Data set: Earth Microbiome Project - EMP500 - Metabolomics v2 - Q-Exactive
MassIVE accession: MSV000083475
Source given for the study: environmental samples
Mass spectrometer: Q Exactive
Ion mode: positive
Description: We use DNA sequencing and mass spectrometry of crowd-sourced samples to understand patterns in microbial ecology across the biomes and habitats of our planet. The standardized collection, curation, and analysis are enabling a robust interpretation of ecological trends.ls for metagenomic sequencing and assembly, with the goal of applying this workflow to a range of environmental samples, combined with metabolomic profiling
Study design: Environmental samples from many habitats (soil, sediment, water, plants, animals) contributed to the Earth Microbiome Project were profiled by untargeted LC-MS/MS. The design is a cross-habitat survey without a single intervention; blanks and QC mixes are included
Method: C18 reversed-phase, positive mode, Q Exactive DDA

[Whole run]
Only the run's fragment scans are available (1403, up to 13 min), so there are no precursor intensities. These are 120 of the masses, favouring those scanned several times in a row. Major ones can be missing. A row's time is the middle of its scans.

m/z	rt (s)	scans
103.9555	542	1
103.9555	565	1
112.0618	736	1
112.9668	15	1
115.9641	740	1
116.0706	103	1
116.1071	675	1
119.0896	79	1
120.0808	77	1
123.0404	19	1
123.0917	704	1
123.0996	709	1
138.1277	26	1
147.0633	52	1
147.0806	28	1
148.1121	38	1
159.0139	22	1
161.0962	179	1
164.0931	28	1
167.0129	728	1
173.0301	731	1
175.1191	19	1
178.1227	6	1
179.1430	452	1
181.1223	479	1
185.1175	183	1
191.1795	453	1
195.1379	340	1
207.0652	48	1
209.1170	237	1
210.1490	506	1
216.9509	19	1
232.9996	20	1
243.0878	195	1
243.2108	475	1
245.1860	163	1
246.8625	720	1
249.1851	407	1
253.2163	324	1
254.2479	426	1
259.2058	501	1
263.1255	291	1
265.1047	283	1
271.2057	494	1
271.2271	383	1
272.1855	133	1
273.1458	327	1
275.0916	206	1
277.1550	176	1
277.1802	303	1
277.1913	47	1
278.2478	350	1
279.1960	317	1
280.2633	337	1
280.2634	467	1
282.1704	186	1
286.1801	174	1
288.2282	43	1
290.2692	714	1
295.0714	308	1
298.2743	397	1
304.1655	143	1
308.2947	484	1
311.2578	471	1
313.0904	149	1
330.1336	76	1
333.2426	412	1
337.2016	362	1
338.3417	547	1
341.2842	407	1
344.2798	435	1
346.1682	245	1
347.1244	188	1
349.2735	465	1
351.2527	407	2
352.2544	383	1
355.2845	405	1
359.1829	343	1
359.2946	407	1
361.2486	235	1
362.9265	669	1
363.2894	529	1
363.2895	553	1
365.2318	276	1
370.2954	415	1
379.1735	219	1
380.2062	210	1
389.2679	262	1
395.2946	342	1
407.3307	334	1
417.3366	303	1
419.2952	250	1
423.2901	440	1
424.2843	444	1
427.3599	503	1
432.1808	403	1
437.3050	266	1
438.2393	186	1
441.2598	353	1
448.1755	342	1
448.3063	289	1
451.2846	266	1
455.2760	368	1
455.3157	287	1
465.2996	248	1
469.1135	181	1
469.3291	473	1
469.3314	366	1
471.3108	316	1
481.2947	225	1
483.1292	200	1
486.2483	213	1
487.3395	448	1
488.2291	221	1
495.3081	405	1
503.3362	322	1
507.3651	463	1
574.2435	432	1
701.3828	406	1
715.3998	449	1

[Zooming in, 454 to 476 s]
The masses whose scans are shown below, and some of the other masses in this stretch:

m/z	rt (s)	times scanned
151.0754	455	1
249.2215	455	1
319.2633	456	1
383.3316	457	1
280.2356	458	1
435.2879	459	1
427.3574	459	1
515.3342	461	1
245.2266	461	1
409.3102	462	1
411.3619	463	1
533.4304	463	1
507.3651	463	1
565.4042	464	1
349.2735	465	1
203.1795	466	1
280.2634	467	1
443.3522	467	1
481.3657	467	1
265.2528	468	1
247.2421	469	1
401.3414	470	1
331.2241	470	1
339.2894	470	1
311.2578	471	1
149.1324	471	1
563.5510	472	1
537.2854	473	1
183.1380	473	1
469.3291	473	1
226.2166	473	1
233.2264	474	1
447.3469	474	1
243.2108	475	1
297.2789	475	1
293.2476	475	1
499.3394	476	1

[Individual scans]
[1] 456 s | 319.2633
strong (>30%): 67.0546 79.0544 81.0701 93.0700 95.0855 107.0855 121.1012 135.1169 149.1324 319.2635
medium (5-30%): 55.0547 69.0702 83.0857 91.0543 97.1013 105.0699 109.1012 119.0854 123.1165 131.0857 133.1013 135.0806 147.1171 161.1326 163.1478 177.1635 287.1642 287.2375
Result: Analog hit: FA 18:3;O | [M+H-H2O]+ | delta +42.0470 | +C3H6. That gives C21H35O2+. Probably C3H6 more (longer chain); the site is not known.
Peak assignments: 319.2635 C21H35O2+ (precursor); 177.1635 C13H21+; 163.1478 C12H19+; 161.1326 C12H17+; 149.1324 C11H17+; 123.1165 C9H15+; 119.0854 C9H11+; 109.1012 C8H13+; 107.0855 C8H11+; 105.0699 C8H9+; 97.1013 C7H13+; 95.0855 C7H11+; 93.0700 C7H9+; 91.0543 C7H7+; 83.0857 C6H11+; 81.0701 C6H9+; 79.0544 C6H7+; 69.0702 C5H9+; 67.0546 C5H7+; 55.0547 C4H7+

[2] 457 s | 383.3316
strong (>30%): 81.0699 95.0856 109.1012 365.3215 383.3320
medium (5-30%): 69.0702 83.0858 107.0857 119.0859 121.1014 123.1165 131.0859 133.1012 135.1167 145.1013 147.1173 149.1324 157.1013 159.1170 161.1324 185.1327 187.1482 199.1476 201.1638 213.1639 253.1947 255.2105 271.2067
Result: Ion formula C27H43O+; adduct and structure open. Confidence 1.00.
Peak assignments: 383.3320 C27H43O+ (precursor); 365.3215 C27H41+ (H2O lost); 271.2067 C19H27O+; 255.2105 C19H27+; 253.1947 C19H25+; 213.1639 C16H21+; 201.1638 C15H21+; 199.1476 C15H19+; 187.1482 C14H19+; 185.1327 C14H17+; 161.1324 C12H17+; 159.1170 C12H15+; 157.1013 C12H13+; 149.1324 C11H17+; 123.1165 C9H15+; 119.0859 C9H11+; 109.1012 C8H13+; 107.0857 C8H11+; 95.0856 C7H11+; 83.0858 C6H11+; 81.0699 C6H9+; 69.0702 C5H9+

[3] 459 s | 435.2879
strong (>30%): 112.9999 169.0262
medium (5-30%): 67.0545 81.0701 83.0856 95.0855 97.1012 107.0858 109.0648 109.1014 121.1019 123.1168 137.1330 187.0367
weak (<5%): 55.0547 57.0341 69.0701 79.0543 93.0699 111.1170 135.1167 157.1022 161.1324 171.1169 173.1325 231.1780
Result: Ion C22H44O6P+, likely [M+H]+ of C22H43O6P; structure open. Confidence 0.96.
Possible structures for C22H43O6P [M+H]+ (probability): CCCCCCCCC=CCCCCCCC=COCC(O)COP(=O)(O)OC (in silico): 15%; not listed: 85%
Peak assignments: 187.0367 C4H12O6P+; 169.0262 C4H10O5P+; 137.1330 C10H17+; 123.1168 C9H15+; 112.9999 CH6O4P+; 111.1170 C8H15+; 109.1014 C8H13+; 109.0648 C7H9O+; 107.0858 C8H11+; 97.1012 C7H13+; 95.0855 C7H11+; 93.0699 C7H9+; 83.0856 C6H11+; 81.0701 C6H9+; 69.0701 C5H9+; 67.0545 C5H7+; 57.0341 C3H5O+

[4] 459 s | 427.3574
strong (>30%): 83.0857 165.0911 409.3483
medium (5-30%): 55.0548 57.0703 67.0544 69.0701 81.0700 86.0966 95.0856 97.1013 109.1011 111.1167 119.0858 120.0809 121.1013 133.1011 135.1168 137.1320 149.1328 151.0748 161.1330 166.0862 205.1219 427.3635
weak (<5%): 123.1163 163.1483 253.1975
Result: Ion formula C29H47O2+; adduct and structure open. Confidence 0.96.
Peak assignments: 205.1219 C13H17O2+; 165.0911 C10H13O2+; 163.1483 C12H19+; 161.1330 C12H17+; 151.0748 C9H11O2+; 149.1328 C11H17+; 137.1320 C10H17+; 123.1163 C9H15+; 119.0858 C9H11+; 111.1167 C8H15+; 109.1011 C8H13+; 97.1013 C7H13+; 95.0856 C7H11+; 83.0857 C6H11+; 81.0700 C6H9+; 69.0701 C5H9+; 67.0544 C5H7+; 57.0703 C4H9+; 55.0548 C4H7+

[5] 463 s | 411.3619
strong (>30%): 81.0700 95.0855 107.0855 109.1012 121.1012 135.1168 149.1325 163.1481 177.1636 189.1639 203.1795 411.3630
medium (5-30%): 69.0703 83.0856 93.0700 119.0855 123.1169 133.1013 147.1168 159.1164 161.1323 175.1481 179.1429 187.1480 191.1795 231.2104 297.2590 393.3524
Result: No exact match. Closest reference: Katonic acid methyl ester, COC(=O)C1(C)CCC2(C)CCC3(C)C(=CCC4C5(C)CCC(O)C(C)(C)C5CCC43C)C2C1 ([M+H-H2O]+ 453.3727), shifted by -42.0106 (-C2H2O). That gives C29H47O+. Treat the relationship as a lead only.
Peak assignments: 411.3630 C29H47O+ (precursor); 393.3524 C29H45+ (H2O lost); 231.2104 C17H27+; 203.1795 C15H23+; 191.1795 C14H23+; 189.1639 C14H21+; 187.1480 C14H19+; 177.1636 C13H21+; 175.1481 C13H19+; 163.1481 C12H19+; 161.1323 C12H17+; 159.1164 C12H15+; 149.1325 C11H17+; 123.1169 C9H15+; 119.0855 C9H11+; 109.1012 C8H13+; 107.0855 C8H11+; 95.0855 C7H11+; 93.0700 C7H9+; 83.0856 C6H11+; 81.0700 C6H9+; 69.0703 C5H9+

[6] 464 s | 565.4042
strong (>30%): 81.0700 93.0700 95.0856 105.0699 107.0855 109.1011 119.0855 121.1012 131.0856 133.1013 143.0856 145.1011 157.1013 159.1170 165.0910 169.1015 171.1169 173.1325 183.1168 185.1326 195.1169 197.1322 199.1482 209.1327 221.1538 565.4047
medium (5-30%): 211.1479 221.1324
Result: Ion formula C40H53O2+; adduct and structure open. Confidence 0.99. Likely class: Prenol lipids.
Possible structures for C40H52O2 [M+H]+ (probability): Alloxanthin, CC(C#CC1=C(C)CC(O)CC1(C)C)=CC=CC(C)=CC=CC=C(C)C=CC=C(C)C#CC1=C(C)CC(O)CC1(C)C: 7%; CC(C#CC1=C(C)C=CCC1(C)C)=CC=CC(C)=CC=CC=C(C)C=CC=C(C)C=CC12OC(CC1(C)C)CC2(C)O (in silico): 3%; not listed: 90%
Peak assignments: 565.4047 C40H53O2+ (precursor); 221.1538 C14H21O2+; 221.1324 C17H17+; 211.1479 C16H19+; 209.1327 C16H17+; 199.1482 C15H19+; 197.1322 C15H17+; 195.1169 C15H15+; 185.1326 C14H17+; 183.1168 C14H15+; 173.1325 C13H17+; 171.1169 C13H15+; 169.1015 C13H13+; 165.0910 C10H13O2+; 159.1170 C12H15+; 157.1013 C12H13+; 143.0856 C11H11+; 119.0855 C9H11+; 109.1011 C8H13+; 107.0855 C8H11+; 105.0699 C8H9+; 95.0856 C7H11+; 93.0700 C7H9+; 81.0700 C6H9+

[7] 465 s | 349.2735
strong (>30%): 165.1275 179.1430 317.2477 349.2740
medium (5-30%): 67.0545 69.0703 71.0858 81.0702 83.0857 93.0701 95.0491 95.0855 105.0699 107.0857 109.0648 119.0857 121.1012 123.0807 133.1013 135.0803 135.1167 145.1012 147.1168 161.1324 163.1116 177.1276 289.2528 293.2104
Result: Ion formula C22H37O3+; adduct and structure open. Confidence 0.99.
Peak assignments: 349.2740 C22H37O3+ (precursor); 317.2477 C21H33O2+ (CH4O lost); 293.2104 C18H29O3+ (C4H8 lost); 289.2528 C20H33O+ (C2H4O2 lost); 179.1430 C12H19O+; 177.1276 C12H17O+; 165.1275 C11H17O+; 163.1116 C11H15O+; 161.1324 C12H17+; 135.0803 C9H11O+; 123.0807 C8H11O+; 119.0857 C9H11+; 109.0648 C7H9O+; 107.0857 C8H11+; 105.0699 C8H9+; 95.0855 C7H11+; 95.0491 C6H7O+; 93.0701 C7H9+; 83.0857 C6H11+; 81.0702 C6H9+; 71.0858 C5H11+; 69.0703 C5H9+; 67.0545 C5H7+

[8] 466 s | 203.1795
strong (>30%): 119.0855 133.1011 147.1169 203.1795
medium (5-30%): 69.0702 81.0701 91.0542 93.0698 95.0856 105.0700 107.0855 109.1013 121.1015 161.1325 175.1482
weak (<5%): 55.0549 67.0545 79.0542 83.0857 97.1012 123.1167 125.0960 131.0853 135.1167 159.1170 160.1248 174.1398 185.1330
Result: Ion formula C15H23+; adduct and structure open. Confidence 1.00.
Peak assignments: 203.1795 C15H23+ (precursor); 175.1482 C13H19+ (C2H4 lost); 161.1325 C12H17+ (C3H6 lost); 159.1170 C12H15+ (C3H8 lost); 123.1167 C9H15+ (C6H8 lost); 119.0855 C9H11+ (C6H12 lost); 109.1013 C8H13+ (C7H10 lost); 107.0855 C8H11+ (C7H12 lost); 105.0700 C8H9+ (C7H14 lost); 97.1012 C7H13+; 95.0856 C7H11+; 93.0698 C7H9+; 91.0542 C7H7+; 83.0857 C6H11+; 81.0701 C6H9+; 79.0542 C6H7+; 69.0702 C5H9+; 67.0545 C5H7+; 55.0549 C4H7+

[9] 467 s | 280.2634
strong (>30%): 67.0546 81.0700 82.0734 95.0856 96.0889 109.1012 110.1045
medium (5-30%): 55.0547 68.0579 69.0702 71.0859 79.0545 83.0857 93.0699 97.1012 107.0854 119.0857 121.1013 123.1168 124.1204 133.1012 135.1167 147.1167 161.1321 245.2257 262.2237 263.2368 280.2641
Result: Ion formula C18H34NO+; adduct and structure open. Confidence 0.95.
Peak assignments: 280.2641 C18H34NO+ (precursor); 263.2368 C18H31O+ (NH3 lost); 245.2257 C18H29+ (H2O + NH3 lost); 123.1168 C9H15+; 119.0857 C9H11+; 109.1012 C8H13+; 107.0854 C8H11+; 97.1012 C7H13+; 95.0856 C7H11+; 93.0699 C7H9+; 83.0857 C6H11+; 81.0700 C6H9+; 79.0545 C6H7+; 71.0859 C5H11+; 69.0702 C5H9+; 67.0546 C5H7+; 55.0547 C4H7+

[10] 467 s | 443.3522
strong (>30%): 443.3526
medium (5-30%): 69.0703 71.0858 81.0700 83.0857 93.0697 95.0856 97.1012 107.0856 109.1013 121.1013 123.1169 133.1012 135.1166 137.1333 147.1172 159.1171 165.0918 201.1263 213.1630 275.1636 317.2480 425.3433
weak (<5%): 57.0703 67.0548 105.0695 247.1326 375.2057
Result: Ion formula C29H47O3+; adduct and structure open. Confidence 0.99.
Peak assignments: 443.3526 C29H47O3+ (precursor); 317.2480 C21H33O2+; 275.1636 C17H23O3+; 247.1326 C15H19O3+; 213.1630 C16H21+; 165.0918 C10H13O2+; 159.1171 C12H15+; 137.1333 C10H17+; 123.1169 C9H15+; 109.1013 C8H13+; 107.0856 C8H11+; 105.0695 C8H9+; 97.1012 C7H13+; 95.0856 C7H11+; 93.0697 C7H9+; 83.0857 C6H11+; 81.0700 C6H9+; 71.0858 C5H11+; 69.0703 C5H9+; 67.0548 C5H7+; 57.0703 C4H9+

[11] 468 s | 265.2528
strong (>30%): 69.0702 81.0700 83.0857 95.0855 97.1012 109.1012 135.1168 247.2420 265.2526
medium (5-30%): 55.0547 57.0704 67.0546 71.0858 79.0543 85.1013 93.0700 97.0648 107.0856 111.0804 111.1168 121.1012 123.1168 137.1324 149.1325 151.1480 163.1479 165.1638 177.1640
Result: Ion formula C18H33O+; adduct and structure open. Confidence 1.00. Likely class: Fatty Acyls.
Peak assignments: 265.2526 C18H33O+ (precursor); 247.2420 C18H31+ (H2O lost); 177.1640 C13H21+ (C5H12O lost); 165.1638 C12H21+; 163.1479 C12H19+; 151.1480 C11H19+; 149.1325 C11H17+; 137.1324 C10H17+; 123.1168 C9H15+; 111.1168 C8H15+; 111.0804 C7H11O+; 109.1012 C8H13+; 107.0856 C8H11+; 97.1012 C7H13+; 97.0648 C6H9O+; 95.0855 C7H11+; 93.0700 C7H9+; 85.1013 C6H13+; 83.0857 C6H11+; 81.0700 C6H9+; 79.0543 C6H7+; 71.0858 C5H11+; 69.0702 C5H9+; 67.0546 C5H7+; 57.0704 C4H9+; 55.0547 C4H7+

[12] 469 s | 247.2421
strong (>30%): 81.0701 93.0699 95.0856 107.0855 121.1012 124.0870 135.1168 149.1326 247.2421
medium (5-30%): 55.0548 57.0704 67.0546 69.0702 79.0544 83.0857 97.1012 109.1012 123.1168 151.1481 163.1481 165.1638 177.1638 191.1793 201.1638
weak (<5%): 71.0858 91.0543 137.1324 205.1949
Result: Ion formula C18H31+; adduct and structure open. Confidence 1.00.
Peak assignments: 247.2421 C18H31+ (precursor); 205.1949 C15H25+ (C3H6 lost); 191.1793 C14H23+ (C4H8 lost); 177.1638 C13H21+ (C5H10 lost); 165.1638 C12H21+ (C6H10 lost); 163.1481 C12H19+ (C6H12 lost); 151.1481 C11H19+ (C7H12 lost); 149.1326 C11H17+ (C7H14 lost); 137.1324 C10H17+; 123.1168 C9H15+; 109.1012 C8H13+; 107.0855 C8H11+; 97.1012 C7H13+; 95.0856 C7H11+; 93.0699 C7H9+; 83.0857 C6H11+; 81.0701 C6H9+; 79.0544 C6H7+; 71.0858 C5H11+; 69.0702 C5H9+; 67.0546 C5H7+; 57.0704 C4H9+; 55.0548 C4H7+

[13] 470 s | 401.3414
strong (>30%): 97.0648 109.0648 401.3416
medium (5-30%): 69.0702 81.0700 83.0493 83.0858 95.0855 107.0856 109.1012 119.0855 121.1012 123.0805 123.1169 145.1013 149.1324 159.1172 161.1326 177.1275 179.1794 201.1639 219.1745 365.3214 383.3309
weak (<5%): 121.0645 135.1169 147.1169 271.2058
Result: Ion C27H45O2+, likely [M+H]+ of C27H44O2; structure open. Confidence 0.96. Likely class: Steroids and steroid derivatives.
Possible structures for C27H44O2 [M+H]+ (probability): CC(C)CC(O)CC(C)C1CCC2C3CCC4=CC(=O)CCC4(C)C3CCC12C: 32%; 3-oxocholest-4-en-26-ol, CC(CO)CCCC(C)C1CCC2C3CCC4=CC(=O)CCC4(C)C3CCC12C: 8%; 25-Hydroxycholest-4-en-3-one, CC(CCCC(C)(C)O)C1CCC2C3CCC4=CC(=O)CCC4(C)C3CCC12C: 6%; CC(C)CCC(O)C(C)C1CCC2C3CCC4=CC(=O)CCC4(C)C3CCC12C: 5%; CC(C)C(O)CCC(C)C1CCC2C3CCC4=CC(=O)CCC4(C)C3CCC12C (in silico): 3%; not listed: 46%
Peak assignments: 401.3416 C27H45O2+ (precursor); 383.3309 C27H43O+ (H2O lost); 365.3214 C27H41+ (2 H2O lost); 271.2058 C19H27O+; 219.1745 C15H23O+; 201.1639 C15H21+; 179.1794 C13H23+; 177.1275 C12H17O+; 161.1326 C12H17+; 159.1172 C12H15+; 149.1324 C11H17+; 123.1169 C9H15+; 123.0805 C8H11O+; 121.0645 C8H9O+; 119.0855 C9H11+; 109.1012 C8H13+; 109.0648 C7H9O+; 107.0856 C8H11+; 97.0648 C6H9O+; 95.0855 C7H11+; 83.0858 C6H11+; 83.0493 C5H7O+; 81.0700 C6H9+; 69.0702 C5H9+

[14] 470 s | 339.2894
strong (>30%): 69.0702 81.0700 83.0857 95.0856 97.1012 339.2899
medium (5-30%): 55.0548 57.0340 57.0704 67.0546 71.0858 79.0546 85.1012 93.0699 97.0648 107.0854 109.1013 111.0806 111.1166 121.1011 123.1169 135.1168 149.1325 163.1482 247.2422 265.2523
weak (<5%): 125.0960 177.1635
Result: Ion C21H39O3+, likely [M+H-H2O]+ of C21H40O4; structure open. Confidence 0.98.
Peak assignments: 339.2899 C21H39O3+ (precursor); 265.2523 C18H33O+ (C3H6O2 lost); 247.2422 C18H31+ (C3H8O3 lost); 177.1635 C13H21+; 163.1482 C12H19+; 149.1325 C11H17+; 125.0960 C8H13O+; 123.1169 C9H15+; 111.1166 C8H15+; 111.0806 C7H11O+; 109.1013 C8H13+; 107.0854 C8H11+; 97.1012 C7H13+; 97.0648 C6H9O+; 95.0856 C7H11+; 93.0699 C7H9+; 85.1012 C6H13+; 83.0857 C6H11+; 81.0700 C6H9+; 79.0546 C6H7+; 71.0858 C5H11+; 69.0702 C5H9+; 67.0546 C5H7+; 57.0704 C4H9+; 57.0340 C3H5O+; 55.0548 C4H7+

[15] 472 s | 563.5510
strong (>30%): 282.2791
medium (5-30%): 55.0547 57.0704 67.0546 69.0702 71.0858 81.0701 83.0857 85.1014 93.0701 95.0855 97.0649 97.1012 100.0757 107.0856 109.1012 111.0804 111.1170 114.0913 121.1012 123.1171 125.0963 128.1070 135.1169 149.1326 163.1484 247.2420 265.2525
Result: Ion formula C36H71N2O2+; adduct and structure open. Confidence 1.00.
Peak assignments: 282.2791 C18H36NO+; 265.2525 C18H33O+; 247.2420 C18H31+; 163.1484 C12H19+; 149.1326 C11H17+; 128.1070 C7H14NO+; 125.0963 C8H13O+; 123.1171 C9H15+; 114.0913 C6H12NO+; 111.1170 C8H15+; 111.0804 C7H11O+; 109.1012 C8H13+; 107.0856 C8H11+; 100.0757 C5H10NO+; 97.1012 C7H13+; 97.0649 C6H9O+; 95.0855 C7H11+; 93.0701 C7H9+; 85.1014 C6H13+; 83.0857 C6H11+; 81.0701 C6H9+; 71.0858 C5H11+; 69.0702 C5H9+; 67.0546 C5H7+; 57.0704 C4H9+; 55.0547 C4H7+

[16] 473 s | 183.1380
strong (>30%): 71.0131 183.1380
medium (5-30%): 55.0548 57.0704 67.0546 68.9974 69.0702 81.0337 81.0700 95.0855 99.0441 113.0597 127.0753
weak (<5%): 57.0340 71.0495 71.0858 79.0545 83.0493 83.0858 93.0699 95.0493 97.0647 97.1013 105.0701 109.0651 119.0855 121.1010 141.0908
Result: Ion C11H19O2+, likely [M+H]+ of C11H18O2; structure open. Confidence 0.96.
Possible structures for C11H18O2 [M+H]+ (probability): 2-hexyl-2,3-dihydropyran-4-one, CCCCCCC1CC(=O)C=CO1: 18%; 4-hexyl-3-hydroxycyclopent-2-en-1-one, CCCCCCC1CC(=O)C=C1O: 4%; 3-methyl-2-pentyl-2,3-dihydropyran-4-one, CCCCCC1OC=CC(=O)C1C: 4%; 2-methyl-2-pentyl-3H-pyran-4-one, CCCCCC1(C)CC(=O)C=CO1: 4%; not listed: 70%
Peak assignments: 183.1380 C11H19O2+ (precursor); 127.0753 C7H11O2+ (C4H8 lost); 113.0597 C6H9O2+ (C5H10 lost); 99.0441 C5H7O2+ (C6H12 lost); 97.1013 C7H13+ (C4H6O2 lost); 97.0647 C6H9O+ (C5H10O lost); 95.0855 C7H11+ (C4H8O2 lost); 95.0493 C6H7O+ (C5H12O lost); 93.0699 C7H9+ (C4H10O2 lost); 83.0493 C5H7O+; 81.0700 C6H9+; 81.0337 C5H5O+; 79.0545 C6H7+; 71.0858 C5H11+; 71.0495 C4H7O+; 71.0131 C3H3O2+; 69.0702 C5H9+; 68.9974 C3HO2+; 67.0546 C5H7+; 57.0704 C4H9+; 57.0340 C3H5O+; 55.0548 C4H7+

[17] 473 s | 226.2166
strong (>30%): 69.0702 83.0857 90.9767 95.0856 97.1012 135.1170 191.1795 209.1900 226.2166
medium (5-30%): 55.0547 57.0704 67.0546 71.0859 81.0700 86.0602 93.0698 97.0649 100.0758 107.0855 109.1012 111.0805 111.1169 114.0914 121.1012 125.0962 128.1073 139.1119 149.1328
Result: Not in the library, but it fragments like FA 18:1 amide offset by -56.0626 = -C4H8. Ion C14H28NO+, neutral C14H27NO. Reads as C4H8 fewer (shorter chain).
Peak assignments: 226.2166 C14H28NO+ (precursor); 209.1900 C14H25O+ (NH3 lost); 191.1795 C14H23+ (H2O + NH3 lost); 149.1328 C11H17+; 139.1119 C9H15O+ (C5H13N lost); 128.1073 C7H14NO+ (C7H14 lost); 125.0962 C8H13O+; 114.0914 C6H12NO+; 111.1169 C8H15+; 111.0805 C7H11O+; 109.1012 C8H13+; 107.0855 C8H11+; 100.0758 C5H10NO+; 97.1012 C7H13+; 97.0649 C6H9O+; 95.0856 C7H11+; 93.0698 C7H9+; 86.0602 C4H8NO+; 83.0857 C6H11+; 81.0700 C6H9+; 71.0859 C5H11+; 69.0702 C5H9+; 67.0546 C5H7+; 57.0704 C4H9+; 55.0547 C4H7+

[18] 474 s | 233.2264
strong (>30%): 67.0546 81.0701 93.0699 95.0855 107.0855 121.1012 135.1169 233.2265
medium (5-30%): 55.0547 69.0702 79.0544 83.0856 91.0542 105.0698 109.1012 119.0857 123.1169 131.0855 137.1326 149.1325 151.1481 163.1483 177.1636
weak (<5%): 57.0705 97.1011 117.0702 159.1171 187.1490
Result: Ion formula C17H29+; adduct and structure open. Confidence 1.00.
Peak assignments: 233.2265 C17H29+ (precursor); 177.1636 C13H21+ (C4H8 lost); 163.1483 C12H19+ (C5H10 lost); 151.1481 C11H19+ (C6H10 lost); 149.1325 C11H17+ (C6H12 lost); 137.1326 C10H17+ (C7H12 lost); 123.1169 C9H15+; 119.0857 C9H11+; 109.1012 C8H13+; 107.0855 C8H11+; 105.0698 C8H9+; 97.1011 C7H13+; 95.0855 C7H11+; 93.0699 C7H9+; 91.0542 C7H7+; 83.0856 C6H11+; 81.0701 C6H9+; 79.0544 C6H7+; 69.0702 C5H9+; 67.0546 C5H7+; 55.0547 C4H7+

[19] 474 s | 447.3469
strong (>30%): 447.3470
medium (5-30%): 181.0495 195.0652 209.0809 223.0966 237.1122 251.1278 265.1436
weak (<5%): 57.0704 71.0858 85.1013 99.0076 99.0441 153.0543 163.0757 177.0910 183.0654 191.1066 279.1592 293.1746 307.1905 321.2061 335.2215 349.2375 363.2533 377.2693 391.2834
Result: Best ion formula, uncertain: C28H47O4+. Confidence 0.75.
Peak assignments: 447.3470 C28H47O4+ (precursor); 391.2834 C24H39O4+ (C4H8 lost); 377.2693 C23H37O4+ (C5H10 lost); 363.2533 C22H35O4+ (C6H12 lost); 349.2375 C21H33O4+ (C7H14 lost); 335.2215 C20H31O4+; 321.2061 C19H29O4+; 307.1905 C18H27O4+; 293.1746 C17H25O4+; 279.1592 C16H23O4+; 265.1436 C15H21O4+; 251.1278 C14H19O4+; 237.1122 C13H17O4+; 223.0966 C12H15O4+; 209.0809 C11H13O4+; 195.0652 C10H11O4+; 183.0654 C9H11O4+; 181.0495 C9H9O4+; 177.0910 C11H13O2+; 85.1013 C6H13+; 71.0858 C5H11+; 57.0704 C4H9+

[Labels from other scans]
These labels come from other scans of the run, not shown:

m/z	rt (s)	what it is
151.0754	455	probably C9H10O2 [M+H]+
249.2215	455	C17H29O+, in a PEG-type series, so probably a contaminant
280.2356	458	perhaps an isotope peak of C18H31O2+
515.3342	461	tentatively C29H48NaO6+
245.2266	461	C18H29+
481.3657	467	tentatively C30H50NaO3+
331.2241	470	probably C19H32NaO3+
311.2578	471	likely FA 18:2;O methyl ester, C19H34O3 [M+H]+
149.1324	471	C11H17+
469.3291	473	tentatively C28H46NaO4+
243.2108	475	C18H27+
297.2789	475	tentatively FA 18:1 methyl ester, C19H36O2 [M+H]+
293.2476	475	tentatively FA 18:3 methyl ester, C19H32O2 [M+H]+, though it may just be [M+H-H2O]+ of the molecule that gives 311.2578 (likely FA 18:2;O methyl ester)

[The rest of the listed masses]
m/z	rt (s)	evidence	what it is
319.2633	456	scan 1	C21H35O2+
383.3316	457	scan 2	C27H43O+
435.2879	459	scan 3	probably C22H43O6P [M+H]+
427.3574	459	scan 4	C29H47O2+
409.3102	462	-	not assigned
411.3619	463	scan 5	C29H47O+
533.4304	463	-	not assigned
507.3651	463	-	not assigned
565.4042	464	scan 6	C40H53O2+
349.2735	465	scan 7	C22H37O3+
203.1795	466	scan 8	C15H23+
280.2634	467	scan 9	C18H34NO+
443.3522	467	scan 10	C29H47O3+
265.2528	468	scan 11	C18H33O+
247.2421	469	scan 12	C18H31+
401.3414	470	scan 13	probably C27H44O2 [M+H]+
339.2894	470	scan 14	probably C21H40O4 [M+H-H2O]+
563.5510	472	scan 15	C36H71N2O2+
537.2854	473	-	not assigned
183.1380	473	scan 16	probably C11H18O2 [M+H]+
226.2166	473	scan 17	C14H28NO+
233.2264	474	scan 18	C17H29+
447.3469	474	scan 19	tentatively C28H47O4+
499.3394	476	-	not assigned